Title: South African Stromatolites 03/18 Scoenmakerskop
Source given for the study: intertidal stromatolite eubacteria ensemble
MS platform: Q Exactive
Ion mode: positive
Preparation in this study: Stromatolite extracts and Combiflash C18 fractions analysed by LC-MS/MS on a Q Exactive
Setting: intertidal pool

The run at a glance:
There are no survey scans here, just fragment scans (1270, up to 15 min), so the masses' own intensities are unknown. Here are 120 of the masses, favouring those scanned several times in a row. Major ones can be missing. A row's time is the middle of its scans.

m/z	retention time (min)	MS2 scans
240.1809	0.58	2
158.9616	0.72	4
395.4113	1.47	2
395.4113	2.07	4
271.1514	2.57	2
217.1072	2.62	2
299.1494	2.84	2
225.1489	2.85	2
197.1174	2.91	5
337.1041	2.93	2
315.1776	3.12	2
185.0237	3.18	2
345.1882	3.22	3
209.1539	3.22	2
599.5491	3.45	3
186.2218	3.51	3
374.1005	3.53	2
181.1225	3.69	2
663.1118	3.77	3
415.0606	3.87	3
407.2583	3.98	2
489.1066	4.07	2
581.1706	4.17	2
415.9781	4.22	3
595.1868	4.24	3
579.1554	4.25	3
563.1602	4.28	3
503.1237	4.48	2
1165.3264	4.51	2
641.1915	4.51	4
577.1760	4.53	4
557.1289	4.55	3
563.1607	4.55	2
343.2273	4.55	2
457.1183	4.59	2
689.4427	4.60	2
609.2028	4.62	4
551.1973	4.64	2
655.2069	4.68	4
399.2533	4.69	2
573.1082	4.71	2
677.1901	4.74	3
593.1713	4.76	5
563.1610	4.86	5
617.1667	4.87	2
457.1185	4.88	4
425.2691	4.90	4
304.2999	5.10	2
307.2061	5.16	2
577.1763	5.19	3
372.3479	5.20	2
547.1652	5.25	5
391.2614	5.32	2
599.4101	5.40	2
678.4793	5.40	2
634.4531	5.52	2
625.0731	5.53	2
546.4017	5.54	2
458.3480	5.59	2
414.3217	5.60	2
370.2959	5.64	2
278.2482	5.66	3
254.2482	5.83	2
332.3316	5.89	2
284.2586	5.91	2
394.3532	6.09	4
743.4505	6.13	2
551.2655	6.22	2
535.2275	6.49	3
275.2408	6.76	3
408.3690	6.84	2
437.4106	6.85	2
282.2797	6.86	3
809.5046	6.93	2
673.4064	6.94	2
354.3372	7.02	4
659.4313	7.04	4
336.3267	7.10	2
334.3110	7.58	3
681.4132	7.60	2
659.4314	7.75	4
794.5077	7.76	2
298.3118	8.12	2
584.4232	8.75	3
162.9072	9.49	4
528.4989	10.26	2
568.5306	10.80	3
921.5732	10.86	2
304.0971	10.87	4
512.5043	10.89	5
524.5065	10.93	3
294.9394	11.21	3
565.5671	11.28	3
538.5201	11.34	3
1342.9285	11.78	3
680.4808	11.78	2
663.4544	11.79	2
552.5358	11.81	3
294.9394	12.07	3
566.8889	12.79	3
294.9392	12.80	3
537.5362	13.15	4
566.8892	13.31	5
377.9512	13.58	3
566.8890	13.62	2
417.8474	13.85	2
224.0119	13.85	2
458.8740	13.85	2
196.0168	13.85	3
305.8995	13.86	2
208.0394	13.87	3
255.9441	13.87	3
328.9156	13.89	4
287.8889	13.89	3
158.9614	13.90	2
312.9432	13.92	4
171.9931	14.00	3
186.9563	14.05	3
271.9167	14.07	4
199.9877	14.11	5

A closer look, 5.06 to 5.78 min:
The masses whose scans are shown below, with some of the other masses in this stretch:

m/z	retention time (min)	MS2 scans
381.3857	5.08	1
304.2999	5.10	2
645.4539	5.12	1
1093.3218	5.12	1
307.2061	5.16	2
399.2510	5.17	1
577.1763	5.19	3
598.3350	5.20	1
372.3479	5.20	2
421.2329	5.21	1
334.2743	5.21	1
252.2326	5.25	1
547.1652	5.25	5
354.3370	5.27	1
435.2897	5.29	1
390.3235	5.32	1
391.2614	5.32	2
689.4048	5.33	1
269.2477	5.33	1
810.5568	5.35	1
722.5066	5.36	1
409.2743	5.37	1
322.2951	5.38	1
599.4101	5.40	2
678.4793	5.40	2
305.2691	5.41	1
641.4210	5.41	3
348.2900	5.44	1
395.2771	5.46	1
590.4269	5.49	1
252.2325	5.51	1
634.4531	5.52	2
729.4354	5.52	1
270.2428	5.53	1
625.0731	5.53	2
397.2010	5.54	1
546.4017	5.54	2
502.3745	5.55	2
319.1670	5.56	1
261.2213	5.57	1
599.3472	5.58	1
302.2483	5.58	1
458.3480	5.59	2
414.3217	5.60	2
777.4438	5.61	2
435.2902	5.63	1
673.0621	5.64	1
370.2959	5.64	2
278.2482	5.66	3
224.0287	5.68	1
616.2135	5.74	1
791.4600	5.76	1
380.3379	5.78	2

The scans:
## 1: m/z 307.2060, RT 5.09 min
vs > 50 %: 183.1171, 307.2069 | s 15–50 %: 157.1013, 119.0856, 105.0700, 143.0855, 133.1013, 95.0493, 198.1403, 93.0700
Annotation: Best ion formula, uncertain: C22H27O+. (p = 0.81).
Peak formulas, by exact mass:
93.0700 = C7H9+
95.0493 = C6H7O+
105.0700 = C8H9+
119.0856 = C9H11+ loss of C13H16O
133.1013 = C10H13+ loss of C12H14O
143.0855 = C11H11+ loss of C11H16O
157.1013 = C12H13+ loss of C10H14O
183.1171 = C14H15+ loss of C8H12O
198.1403 = C15H18+•
307.2069 = C22H27O+ precursor

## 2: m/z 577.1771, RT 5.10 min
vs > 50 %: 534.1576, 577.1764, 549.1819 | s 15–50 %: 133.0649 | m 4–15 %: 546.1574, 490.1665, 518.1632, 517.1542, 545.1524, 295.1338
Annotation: Level 4: C24H32O16 | [M+H]+.
Peak formulas, by exact mass:
133.0649 = C9H9O+
295.1338 = C19H19O3+
517.1542 = C22H29O14+ loss of C2H4O2
518.1632 = C22H30O14+•
534.1576 = C22H30O15+•
545.1524 = C23H29O15+ loss of CH4O
546.1574 = C23H30O15+•
549.1819 = C23H33O15+ loss of CO
577.1764 = C24H33O16+ precursor

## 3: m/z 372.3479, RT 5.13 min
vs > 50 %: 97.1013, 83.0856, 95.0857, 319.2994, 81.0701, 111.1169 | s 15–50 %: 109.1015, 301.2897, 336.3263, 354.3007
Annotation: The ion is C22H46NO3+. (p = 1.00).
Peak formulas, by exact mass:
81.0701 = C6H9+
83.0856 = C6H11+
95.0857 = C7H11+
97.1013 = C7H13+
109.1015 = C8H13+
111.1169 = C8H15+
301.2897 = C22H37+
319.2994 = C22H39O+ loss of 2 H2O + NH3
336.3263 = C22H42NO+ loss of 2 H2O

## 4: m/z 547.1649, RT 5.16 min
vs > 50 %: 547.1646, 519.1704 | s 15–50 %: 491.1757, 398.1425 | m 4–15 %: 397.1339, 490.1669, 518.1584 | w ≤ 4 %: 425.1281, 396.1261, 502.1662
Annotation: Neutral losses: CO to 519.1704. Formula candidates: C28H27N4O6S+ 0.19.

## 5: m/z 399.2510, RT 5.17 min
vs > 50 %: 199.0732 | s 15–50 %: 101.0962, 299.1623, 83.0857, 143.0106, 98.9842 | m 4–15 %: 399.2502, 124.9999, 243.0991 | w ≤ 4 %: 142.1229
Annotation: C18H39O7P, seen as [M+H]+. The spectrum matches Tri(butoxyethyl)phosphate, CCCCOCCOP(=O)(OCCOCCCC)OCCOCCCC (MSI level 2).
Peak formulas, by exact mass:
83.0857 = C6H11+
98.9842 = H4O4P+
101.0962 = C6H13O+
124.9999 = C2H6O4P+
143.0106 = C2H8O5P+
199.0732 = C6H16O5P+
243.0991 = C8H20O6P+ loss of C10H20O
299.1623 = C12H28O6P+ loss of C6H12O
399.2502 = C18H40O7P+ precursor

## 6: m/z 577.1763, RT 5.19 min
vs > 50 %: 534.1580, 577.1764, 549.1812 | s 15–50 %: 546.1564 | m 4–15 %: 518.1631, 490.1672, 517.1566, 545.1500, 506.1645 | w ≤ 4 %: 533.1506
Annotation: Neutral losses: CO to 549.1812. Formula candidates: C24H33O16+ 0.85. If right, neutral C24H32O16, [M+H]+. If C24H33O16+: peaks explained: 549.1812 C23H33O15+, 545.1500 C23H29O15+, 517.1566 C22H29O14+.

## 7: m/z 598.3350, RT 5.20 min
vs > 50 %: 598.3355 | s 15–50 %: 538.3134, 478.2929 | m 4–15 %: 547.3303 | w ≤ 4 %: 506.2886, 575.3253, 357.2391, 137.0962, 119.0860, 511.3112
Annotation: Best ion formula, uncertain: C32H49NNaO8+. (p = 0.64).
Peak formulas, by exact mass:
119.0860 = C9H11+
137.0962 = C9H13O+
478.2929 = C28H41NNaO4+ loss of C4H8O4
506.2886 = C29H41NNaO5+ loss of C3H8O3
538.3134 = C30H45NNaO6+ loss of C2H4O2
598.3355 = C32H49NNaO8+ precursor

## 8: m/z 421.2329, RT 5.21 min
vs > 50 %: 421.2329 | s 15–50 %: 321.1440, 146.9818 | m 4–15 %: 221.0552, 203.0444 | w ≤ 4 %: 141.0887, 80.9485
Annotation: Appears at about the same time as scan 5, and the two masses fit one molecule, C18H39O7P, as [M+H]+ there and [M+Na]+ here. That would make the ion C18H39NaO7P+.
Peak formulas, by exact mass:
141.0887 = C6H14NaO2+
146.9818 = C2H5NaO4P+
203.0444 = C6H13NaO4P+
221.0552 = C6H15NaO5P+
321.1440 = C12H27NaO6P+ loss of C6H12O
421.2329 = C18H39NaO7P+ precursor
Ranked candidates for C18H39O7P [M+Na]+:
Tri(butoxyethyl)phosphate, CCCCOCCOP(=O)(OCCOCCCC)OCCOCCCC 0.14
none of these 0.86

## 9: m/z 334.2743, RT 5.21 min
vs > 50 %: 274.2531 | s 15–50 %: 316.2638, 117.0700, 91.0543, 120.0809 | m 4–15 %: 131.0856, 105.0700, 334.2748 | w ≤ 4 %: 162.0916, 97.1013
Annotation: C21H36NO2+; most likely C21H35NO2 as [M+H]+. No structure assigned. (p = 0.99). Likely class: Benzene and substituted derivatives.
Peak formulas, by exact mass:
91.0543 = C7H7+
105.0700 = C8H9+
117.0700 = C9H9+
120.0809 = C8H10N+
131.0856 = C10H11+
274.2531 = C19H32N+ loss of C2H4O2
316.2638 = C21H34NO+ loss of H2O
334.2748 = C21H36NO2+ precursor
Ranked candidates for C21H35NO2 [M+H]+:
CCCCCCCCCCC(O)C(Cc1ccccc1)NC(C)=O (in silico) 0.20
none of these 0.80

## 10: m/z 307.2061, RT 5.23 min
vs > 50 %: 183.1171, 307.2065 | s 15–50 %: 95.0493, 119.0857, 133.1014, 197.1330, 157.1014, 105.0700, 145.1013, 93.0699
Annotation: Best ion formula, uncertain: C22H27O+. (p = 0.81).
Peak formulas, by exact mass:
93.0699 = C7H9+
95.0493 = C6H7O+
105.0700 = C8H9+
119.0857 = C9H11+ loss of C13H16O
133.1014 = C10H13+ loss of C12H14O
145.1013 = C11H13+ loss of C11H14O
157.1014 = C12H13+ loss of C10H14O
183.1171 = C14H15+ loss of C8H12O
197.1330 = C15H17+ loss of C7H10O
307.2065 = C22H27O+ precursor

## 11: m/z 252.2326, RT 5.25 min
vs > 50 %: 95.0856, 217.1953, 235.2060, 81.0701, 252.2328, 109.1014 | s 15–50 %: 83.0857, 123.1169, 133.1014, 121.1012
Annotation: C16H30NO+; most likely C16H29NO as [M+H]+. No structure assigned. (p = 0.82).
Peak formulas, by exact mass:
81.0701 = C6H9+ loss of C10H21NO
83.0857 = C6H11+ loss of C10H19NO
95.0856 = C7H11+ loss of C9H19NO
109.1014 = C8H13+ loss of C8H17NO
121.1012 = C9H13+ loss of C7H17NO
123.1169 = C9H15+ loss of C7H15NO
133.1014 = C10H13+
217.1953 = C16H25+ loss of H2O + NH3
235.2060 = C16H27O+ loss of NH3
252.2328 = C16H30NO+ precursor

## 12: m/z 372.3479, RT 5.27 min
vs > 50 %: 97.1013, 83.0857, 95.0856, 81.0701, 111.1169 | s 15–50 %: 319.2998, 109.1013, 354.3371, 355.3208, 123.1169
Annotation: The ion is C22H46NO3+. (p = 1.00).
Peak formulas, by exact mass:
81.0701 = C6H9+
83.0857 = C6H11+
95.0856 = C7H11+
97.1013 = C7H13+
109.1013 = C8H13+
111.1169 = C8H15+
123.1169 = C9H15+
319.2998 = C22H39O+ loss of 2 H2O + NH3
354.3371 = C22H44NO2+ loss of H2O
355.3208 = C22H43O3+ loss of NH3

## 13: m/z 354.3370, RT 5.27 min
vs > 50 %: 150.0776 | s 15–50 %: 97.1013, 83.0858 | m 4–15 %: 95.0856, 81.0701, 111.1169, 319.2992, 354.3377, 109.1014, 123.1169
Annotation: The ion is C22H44NO2+. This scan alone may not settle the call. Much of the strong signal is not assigned to this ion.

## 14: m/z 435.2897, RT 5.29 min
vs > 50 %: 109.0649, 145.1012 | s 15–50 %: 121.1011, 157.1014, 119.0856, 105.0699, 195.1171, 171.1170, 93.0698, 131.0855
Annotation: The ion is C29H39O3+. (p = 0.93).
Peak formulas, by exact mass:
93.0698 = C7H9+
105.0699 = C8H9+
109.0649 = C7H9O+
119.0856 = C9H11+
121.1011 = C9H13+
131.0855 = C10H11+
145.1012 = C11H13+
157.1014 = C12H13+
171.1170 = C13H15+
195.1171 = C15H15+

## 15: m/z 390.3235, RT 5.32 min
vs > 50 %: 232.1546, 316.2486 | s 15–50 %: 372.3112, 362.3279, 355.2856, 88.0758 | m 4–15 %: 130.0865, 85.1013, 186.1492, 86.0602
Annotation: C21H44NO5+; most likely C21H43NO5 as [M+H]+. No structure assigned. (p = 0.73).
Peak formulas, by exact mass:
85.1013 = C6H13+
86.0602 = C4H8NO+
88.0758 = C4H10NO+
130.0865 = C6H12NO2+
186.1492 = C10H20NO2+
232.1546 = C11H22NO4+ loss of C10H22O
316.2486 = C17H34NO4+ loss of C4H10O
355.2856 = C21H39O4+ loss of H2O + NH3
362.3279 = C20H44NO4+ loss of CO
372.3112 = C21H42NO4+ loss of H2O

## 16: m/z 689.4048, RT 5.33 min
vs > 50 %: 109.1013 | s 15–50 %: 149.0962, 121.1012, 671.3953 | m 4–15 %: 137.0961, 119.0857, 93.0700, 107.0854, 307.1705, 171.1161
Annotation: C42H57O8+; most likely C42H56O8 as [M+H]+. No structure assigned. (p = 0.83).
Peak formulas, by exact mass:
93.0700 = C7H9+
107.0854 = C8H11+
109.1013 = C8H13+
119.0857 = C9H11+
121.1012 = C9H13+
137.0961 = C9H13O+
149.0962 = C10H13O+
171.1161 = C13H15+
307.1705 = C21H23O2+
671.3953 = C42H55O7+ loss of H2O

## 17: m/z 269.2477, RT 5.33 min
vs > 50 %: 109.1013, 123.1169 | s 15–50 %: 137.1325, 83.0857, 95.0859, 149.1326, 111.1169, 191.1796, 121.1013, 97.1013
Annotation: C17H33O2+; most likely C17H32O2 as [M+H]+. No structure assigned. (p = 0.84).
Peak formulas, by exact mass:
83.0857 = C6H11+ loss of C11H22O2
95.0859 = C7H11+ loss of C10H22O2
97.1013 = C7H13+ loss of C10H20O2
109.1013 = C8H13+ loss of C9H20O2
111.1169 = C8H15+ loss of C9H18O2
121.1013 = C9H13+
123.1169 = C9H15+ loss of C8H18O2
137.1325 = C10H17+ loss of C7H16O2
191.1796 = C14H23+
Ranked candidates for C17H32O2 [M+H]+:
CC(O)CC1C(C)(O)CCC2C(C)(C)CCCC21C 0.16
none of these 0.84

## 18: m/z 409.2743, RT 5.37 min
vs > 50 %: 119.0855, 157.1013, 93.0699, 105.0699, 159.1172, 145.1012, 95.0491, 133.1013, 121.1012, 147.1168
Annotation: The ion is C27H37O3+. (p = 0.97).
Peak formulas, by exact mass:
93.0699 = C7H9+
95.0491 = C6H7O+
105.0699 = C8H9+
119.0855 = C9H11+
121.1012 = C9H13+
133.1013 = C10H13+
145.1012 = C11H13+
147.1168 = C11H15+
157.1013 = C12H13+
159.1172 = C12H15+

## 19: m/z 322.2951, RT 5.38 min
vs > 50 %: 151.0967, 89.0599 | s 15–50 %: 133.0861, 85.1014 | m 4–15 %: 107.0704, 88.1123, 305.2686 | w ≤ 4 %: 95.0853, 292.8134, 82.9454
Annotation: Tentatively 2-[2-(2-undecoxyethoxy)ethoxy]ethanol, CCCCCCCCCCCOCCOCCOCCO or a related isomer (C17H36O4, [M+NH4]+). (p = 0.69).
Peak formulas, by exact mass:
85.1014 = C6H13+
107.0704 = C4H11O3+
151.0967 = C6H15O4+ loss of C11H25N
305.2686 = C17H37O4+ loss of NH3

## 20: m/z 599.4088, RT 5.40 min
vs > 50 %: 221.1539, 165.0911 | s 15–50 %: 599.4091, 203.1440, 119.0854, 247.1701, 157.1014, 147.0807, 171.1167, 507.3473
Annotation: Best ion formula, uncertain: C40H55O4+. (p = 0.81).
Peak formulas, by exact mass:
119.0854 = C9H11+
147.0807 = C10H11O+
157.1014 = C12H13+
165.0911 = C10H13O2+
171.1167 = C13H15+
203.1440 = C14H19O+
221.1539 = C14H21O2+
247.1701 = C16H23O2+
507.3473 = C33H47O4+ loss of C7H8
599.4091 = C40H55O4+ precursor

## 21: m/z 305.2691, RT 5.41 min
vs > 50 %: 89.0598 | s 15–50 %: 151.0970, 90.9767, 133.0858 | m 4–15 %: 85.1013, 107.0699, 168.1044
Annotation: Comes out with scan 19, and the two masses fit one molecule, C17H36O4, as [M+NH4]+ there and [M+H]+ here. Tentatively 2-[2-(2-undecoxyethoxy)ethoxy]ethanol, CCCCCCCCCCCOCCOCCOCCO or a related isomer (C17H36O4, [M+H]+). (p = 0.63).
Peak formulas, by exact mass:
85.1013 = C6H13+
107.0699 = C4H11O3+ loss of C13H26O
151.0970 = C6H15O4+ loss of C11H22

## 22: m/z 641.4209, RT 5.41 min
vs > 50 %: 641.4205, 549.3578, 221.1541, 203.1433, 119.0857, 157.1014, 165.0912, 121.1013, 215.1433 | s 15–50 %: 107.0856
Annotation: The ion is C42H57O5+. (p = 0.95).
Peak formulas, by exact mass:
107.0856 = C8H11+
119.0857 = C9H11+
121.1013 = C9H13+
157.1014 = C12H13+
165.0912 = C10H13O2+
203.1433 = C14H19O+
215.1433 = C15H19O+
221.1541 = C14H21O2+
549.3578 = C35H49O5+ loss of C7H8
641.4205 = C42H57O5+ precursor
Ranked candidates for C42H58O6 [M+H-H2O]+:
Fucoxanthin, CC(=O)OC1CC(C)(C)C(=C=CC(C)=CC=CC(C)=CC=CC=C(C)C=CC=C(C)C(=O)CC23OC2(C)CC(O)CC3(C)C)C(C)(O)C1 0.23
none of these 0.77

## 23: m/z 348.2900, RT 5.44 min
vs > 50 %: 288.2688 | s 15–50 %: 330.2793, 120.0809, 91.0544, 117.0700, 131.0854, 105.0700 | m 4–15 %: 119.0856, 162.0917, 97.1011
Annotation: The ion is C22H38NO2+. (p = 1.00). Likely class: Benzene and substituted derivatives.
Peak formulas, by exact mass:
91.0544 = C7H7+
97.1011 = C7H13+
105.0700 = C8H9+
117.0700 = C9H9+
119.0856 = C9H11+
120.0809 = C8H10N+
131.0854 = C10H11+
162.0917 = C10H12NO+ loss of C12H26O
288.2688 = C20H34N+ loss of C2H4O2
330.2793 = C22H36NO+ loss of H2O

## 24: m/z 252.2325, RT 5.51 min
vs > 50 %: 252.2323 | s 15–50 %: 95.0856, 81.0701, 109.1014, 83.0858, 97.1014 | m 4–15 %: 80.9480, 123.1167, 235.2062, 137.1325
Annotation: The ion is C16H30NO+. (p = 1.00).
Peak formulas, by exact mass:
81.0701 = C6H9+ loss of C10H21NO
83.0858 = C6H11+ loss of C10H19NO
95.0856 = C7H11+ loss of C9H19NO
97.1014 = C7H13+ loss of C9H17NO
109.1014 = C8H13+ loss of C8H17NO
123.1167 = C9H15+ loss of C7H15NO
137.1325 = C10H17+ loss of C6H13NO
235.2062 = C16H27O+ loss of NH3
252.2323 = C16H30NO+ precursor

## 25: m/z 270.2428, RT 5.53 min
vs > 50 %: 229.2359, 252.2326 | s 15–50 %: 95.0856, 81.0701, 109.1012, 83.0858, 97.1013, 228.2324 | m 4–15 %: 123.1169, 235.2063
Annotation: The ion is C16H32NO2+. (p = 0.96).
Peak formulas, by exact mass:
81.0701 = C6H9+ loss of C10H23NO2
83.0858 = C6H11+ loss of C10H21NO2
95.0856 = C7H11+ loss of C9H21NO2
97.1013 = C7H13+ loss of C9H19NO2
109.1012 = C8H13+ loss of C8H19NO2
123.1169 = C9H15+ loss of C7H17NO2
228.2324 = C14H30NO+ loss of C2H2O
235.2063 = C16H27O+ loss of H2O + NH3
252.2326 = C16H30NO+ loss of H2O

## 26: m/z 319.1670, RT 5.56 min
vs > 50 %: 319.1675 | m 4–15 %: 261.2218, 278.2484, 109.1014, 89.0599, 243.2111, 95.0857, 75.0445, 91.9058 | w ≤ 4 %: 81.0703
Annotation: Best ion formula, uncertain: C20H24NaO2+. This ion alone may not settle the call.

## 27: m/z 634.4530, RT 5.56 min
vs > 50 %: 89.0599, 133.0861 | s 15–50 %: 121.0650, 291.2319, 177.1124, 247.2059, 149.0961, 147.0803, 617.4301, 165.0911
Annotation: Level 3: C33H60O10 | [M+NH4]+ | Nonoxynol-9 or isomer | CCCCCCCCCc1ccc(OCCOCCOCCOCCOCCOCCOCCOCCOCCO)cc1.
Peak formulas, by exact mass:
89.0599 = C4H9O2+
121.0650 = C8H9O+
133.0861 = C6H13O3+
147.0803 = C10H11O+
149.0961 = C10H13O+
165.0911 = C10H13O2+
177.1124 = C8H17O4+
247.2059 = C17H27O+
291.2319 = C19H31O2+

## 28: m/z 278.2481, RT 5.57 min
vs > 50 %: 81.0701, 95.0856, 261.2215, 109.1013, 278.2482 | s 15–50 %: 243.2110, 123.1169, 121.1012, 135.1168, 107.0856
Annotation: The ion is C18H32NO+. (p = 0.96).
Peak formulas, by exact mass:
81.0701 = C6H9+ loss of C12H23NO
95.0856 = C7H11+ loss of C11H21NO
107.0856 = C8H11+ loss of C10H21NO
109.1013 = C8H13+ loss of C10H19NO
121.1012 = C9H13+ loss of C9H19NO
123.1169 = C9H15+ loss of C9H17NO
135.1168 = C10H15+ loss of C8H17NO
243.2110 = C18H27+ loss of H2O + NH3
261.2215 = C18H29O+ loss of NH3
278.2482 = C18H32NO+ precursor

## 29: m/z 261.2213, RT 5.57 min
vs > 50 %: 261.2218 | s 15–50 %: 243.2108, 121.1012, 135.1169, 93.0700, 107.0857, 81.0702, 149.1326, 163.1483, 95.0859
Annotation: The ion is C18H29O+. (p = 1.00). Likely class: Fatty Acyls.
Peak formulas, by exact mass:
81.0702 = C6H9+ loss of C12H20O
93.0700 = C7H9+ loss of C11H20O
95.0859 = C7H11+ loss of C11H18O
107.0857 = C8H11+ loss of C10H18O
121.1012 = C9H13+ loss of C9H16O
135.1169 = C10H15+ loss of C8H14O
149.1326 = C11H17+ loss of C7H12O
163.1483 = C12H19+ loss of C6H10O
243.2108 = C18H27+ loss of H2O
261.2218 = C18H29O+ precursor

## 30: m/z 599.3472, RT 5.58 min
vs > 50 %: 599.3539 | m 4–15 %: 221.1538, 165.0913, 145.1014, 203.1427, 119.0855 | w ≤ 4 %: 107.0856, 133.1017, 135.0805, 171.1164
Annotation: Small ions: 165.0913 C10H13O2+, 145.1014 C11H13+, 135.0805 C9H11O+, 133.1017 C10H13+, 119.0855 C9H11+, 107.0856 C8H11+.

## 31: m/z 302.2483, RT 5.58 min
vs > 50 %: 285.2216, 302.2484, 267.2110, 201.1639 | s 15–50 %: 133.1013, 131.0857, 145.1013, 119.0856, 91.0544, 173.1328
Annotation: Probably FA 20:5 amide, C20H31NO, as [M+H]+. (p = 0.78).
Peak formulas, by exact mass:
91.0544 = C7H7+
119.0856 = C9H11+ loss of C11H21NO
131.0857 = C10H11+ loss of C10H21NO
133.1013 = C10H13+ loss of C10H19NO
145.1013 = C11H13+ loss of C9H19NO
173.1328 = C13H17+ loss of C7H15NO
201.1639 = C15H21+ loss of C5H11NO
267.2110 = C20H27+ loss of H2O + NH3
285.2216 = C20H29O+ loss of NH3
302.2484 = C20H32NO+ precursor

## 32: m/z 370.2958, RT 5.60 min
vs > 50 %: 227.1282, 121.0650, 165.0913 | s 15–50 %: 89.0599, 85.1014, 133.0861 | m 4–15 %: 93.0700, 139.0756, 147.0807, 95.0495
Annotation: C21H40NO4+; most likely C21H36O4 as [M+NH4]+. No structure assigned. (p = 0.99).
Peak formulas, by exact mass:
85.1014 = C6H13+
93.0700 = C7H9+
95.0495 = C6H7O+
121.0650 = C8H9O+
139.0756 = C8H11O2+
147.0807 = C10H11O+
165.0913 = C10H13O2+
227.1282 = C12H19O4+ loss of C9H21N
Ranked candidates for C21H36O4 [M+NH4]+:
CCCCCCC(C)(C)c1ccc(OCCOCCOCCO)cc1 0.29
none of these 0.71

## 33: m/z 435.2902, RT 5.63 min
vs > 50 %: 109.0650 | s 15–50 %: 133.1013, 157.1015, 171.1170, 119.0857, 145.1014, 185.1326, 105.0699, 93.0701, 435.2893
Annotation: The ion is C29H39O3+. (p = 0.93).
Peak formulas, by exact mass:
93.0701 = C7H9+
105.0699 = C8H9+
109.0650 = C7H9O+
119.0857 = C9H11+
133.1013 = C10H13+
145.1014 = C11H13+
157.1015 = C12H13+
171.1170 = C13H15+
185.1326 = C14H17+
435.2893 = C29H39O3+ precursor

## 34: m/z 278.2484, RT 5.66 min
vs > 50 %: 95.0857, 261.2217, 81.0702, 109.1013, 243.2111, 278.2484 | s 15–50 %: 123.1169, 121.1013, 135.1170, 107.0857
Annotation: The ion is C18H32NO+. (p = 0.96).
Peak formulas, by exact mass:
81.0702 = C6H9+ loss of C12H23NO
95.0857 = C7H11+ loss of C11H21NO
107.0857 = C8H11+ loss of C10H21NO
109.1013 = C8H13+ loss of C10H19NO
121.1013 = C9H13+ loss of C9H19NO
123.1169 = C9H15+ loss of C9H17NO
135.1170 = C10H15+ loss of C8H17NO
243.2111 = C18H27+ loss of H2O + NH3
261.2217 = C18H29O+ loss of NH3
278.2484 = C18H32NO+ precursor

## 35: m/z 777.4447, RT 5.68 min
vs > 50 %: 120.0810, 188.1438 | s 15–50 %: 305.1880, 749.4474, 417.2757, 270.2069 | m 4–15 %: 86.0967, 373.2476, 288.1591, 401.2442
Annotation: Small ions: 120.0810 C8H10N+, 86.0967 C5H12N+. Possible markers: 120.0810 (phenylalanine immonium).

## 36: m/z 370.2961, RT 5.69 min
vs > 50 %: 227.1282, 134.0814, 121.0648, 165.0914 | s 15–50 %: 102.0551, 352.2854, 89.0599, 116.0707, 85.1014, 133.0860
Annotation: The ion is C21H40NO4+. (p = 1.00).
Peak formulas, by exact mass:
85.1014 = C6H13+
102.0551 = C4H8NO2+
116.0707 = C5H10NO2+
121.0648 = C8H9O+
134.0814 = C5H12NO3+
165.0914 = C10H13O2+
227.1282 = C12H19O4+ loss of C9H21N
352.2854 = C21H38NO3+ loss of H2O

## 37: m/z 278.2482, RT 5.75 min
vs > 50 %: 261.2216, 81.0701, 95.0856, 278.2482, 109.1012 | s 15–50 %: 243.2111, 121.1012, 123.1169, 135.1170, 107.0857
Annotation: The ion is C18H32NO+. (p = 0.96).
Peak formulas, by exact mass:
81.0701 = C6H9+ loss of C12H23NO
95.0856 = C7H11+ loss of C11H21NO
107.0857 = C8H11+ loss of C10H21NO
109.1012 = C8H13+ loss of C10H19NO
121.1012 = C9H13+ loss of C9H19NO
123.1169 = C9H15+ loss of C9H17NO
135.1170 = C10H15+ loss of C8H17NO
243.2111 = C18H27+ loss of H2O + NH3
261.2216 = C18H29O+ loss of NH3
278.2482 = C18H32NO+ precursor

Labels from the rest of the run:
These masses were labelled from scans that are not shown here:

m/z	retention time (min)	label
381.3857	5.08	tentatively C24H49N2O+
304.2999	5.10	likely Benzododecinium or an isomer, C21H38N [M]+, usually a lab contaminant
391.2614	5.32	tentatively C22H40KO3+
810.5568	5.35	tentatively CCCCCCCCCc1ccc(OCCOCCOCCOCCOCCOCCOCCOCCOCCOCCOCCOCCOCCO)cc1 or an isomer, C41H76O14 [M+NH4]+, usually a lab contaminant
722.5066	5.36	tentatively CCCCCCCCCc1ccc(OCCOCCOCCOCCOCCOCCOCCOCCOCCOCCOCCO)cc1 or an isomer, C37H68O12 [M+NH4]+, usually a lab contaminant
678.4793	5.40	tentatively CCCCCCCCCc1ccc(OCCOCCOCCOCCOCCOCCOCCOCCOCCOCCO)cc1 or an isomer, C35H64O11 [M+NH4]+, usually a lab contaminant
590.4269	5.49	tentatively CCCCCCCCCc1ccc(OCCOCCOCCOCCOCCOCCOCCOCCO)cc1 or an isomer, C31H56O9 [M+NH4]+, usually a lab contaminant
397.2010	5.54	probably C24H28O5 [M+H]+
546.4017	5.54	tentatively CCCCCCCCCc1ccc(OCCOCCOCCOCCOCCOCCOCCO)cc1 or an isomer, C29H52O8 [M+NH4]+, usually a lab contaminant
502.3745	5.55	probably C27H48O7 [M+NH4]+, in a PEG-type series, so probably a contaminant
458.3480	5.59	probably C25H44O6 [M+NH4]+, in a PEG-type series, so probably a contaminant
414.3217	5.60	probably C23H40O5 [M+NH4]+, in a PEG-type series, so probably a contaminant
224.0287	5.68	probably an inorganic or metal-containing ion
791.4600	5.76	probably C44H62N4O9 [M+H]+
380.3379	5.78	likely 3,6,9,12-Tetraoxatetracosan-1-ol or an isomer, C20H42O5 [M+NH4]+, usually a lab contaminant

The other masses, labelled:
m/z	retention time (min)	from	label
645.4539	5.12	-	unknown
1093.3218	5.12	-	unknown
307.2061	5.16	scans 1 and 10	tentatively C22H27O+
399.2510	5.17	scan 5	putatively Tri(butoxyethyl)phosphate, C18H39O7P [M+H]+, usually a lab contaminant
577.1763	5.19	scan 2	probably C24H32O16 [M+H]+
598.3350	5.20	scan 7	tentatively C32H49NNaO8+
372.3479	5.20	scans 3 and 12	C22H46NO3+
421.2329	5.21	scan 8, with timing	probably [M+Na]+ of the molecule that gives 399.2510 (putatively Tri(butoxyethyl)phosphate), usually a lab contaminant
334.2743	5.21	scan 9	probably C21H35NO2 [M+H]+
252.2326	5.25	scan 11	probably C16H29NO [M+H]+
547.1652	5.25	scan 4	unknown
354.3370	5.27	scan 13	probably C22H44NO2+ (the spectrum may be mixed)
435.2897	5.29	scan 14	C29H39O3+
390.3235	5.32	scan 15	probably C21H43NO5 [M+H]+
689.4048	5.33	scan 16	probably C42H56O8 [M+H]+
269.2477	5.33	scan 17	probably C17H32O2 [M+H]+
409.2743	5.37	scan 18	C27H37O3+
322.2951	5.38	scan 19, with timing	probably [M+NH4]+ of the molecule that gives 305.2691 (tentatively 2-[2-(2-undecoxyethoxy)ethoxy]ethanol or an isomer), usually a lab contaminant
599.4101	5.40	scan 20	tentatively C40H55O4+
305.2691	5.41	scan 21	tentatively 2-[2-(2-undecoxyethoxy)ethoxy]ethanol or an isomer, C17H36O4 [M+H]+, usually a lab contaminant
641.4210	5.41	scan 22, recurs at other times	C42H57O5+ (perhaps background, or a peak's tail)
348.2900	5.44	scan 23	C22H38NO2+
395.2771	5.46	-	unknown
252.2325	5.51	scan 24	C16H30NO+
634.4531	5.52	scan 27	tentatively Nonoxynol-9 or an isomer, C33H60O10 [M+NH4]+, usually a lab contaminant
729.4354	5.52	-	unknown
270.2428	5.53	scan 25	C16H32NO2+
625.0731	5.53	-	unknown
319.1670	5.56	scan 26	tentatively C20H24NaO2+
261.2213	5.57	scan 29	C18H29O+
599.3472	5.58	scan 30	unknown
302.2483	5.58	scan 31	likely FA 20:5 amide, C20H31NO [M+H]+
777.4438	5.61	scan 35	unknown
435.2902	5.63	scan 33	C29H39O3+
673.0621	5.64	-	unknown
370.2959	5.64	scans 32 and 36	probably C21H36O4 [M+NH4]+, in a PEG-type series, so probably a contaminant
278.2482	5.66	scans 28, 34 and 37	C18H32NO+
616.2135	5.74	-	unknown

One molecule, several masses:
- At 5.17 min, 2 masses probably come from one molecule, putatively Tri(butoxyethyl)phosphate (C18H39O7P), usually a lab contaminant: 399.2510 [M+H]+ and 421.2329 [M+Na]+.
- At 5.41 min, 2 masses probably come from one molecule, tentatively 2-[2-(2-undecoxyethoxy)ethoxy]ethanol or an isomer (C17H36O4), usually a lab contaminant: 305.2691 [M+H]+ and 322.2951 [M+NH4]+.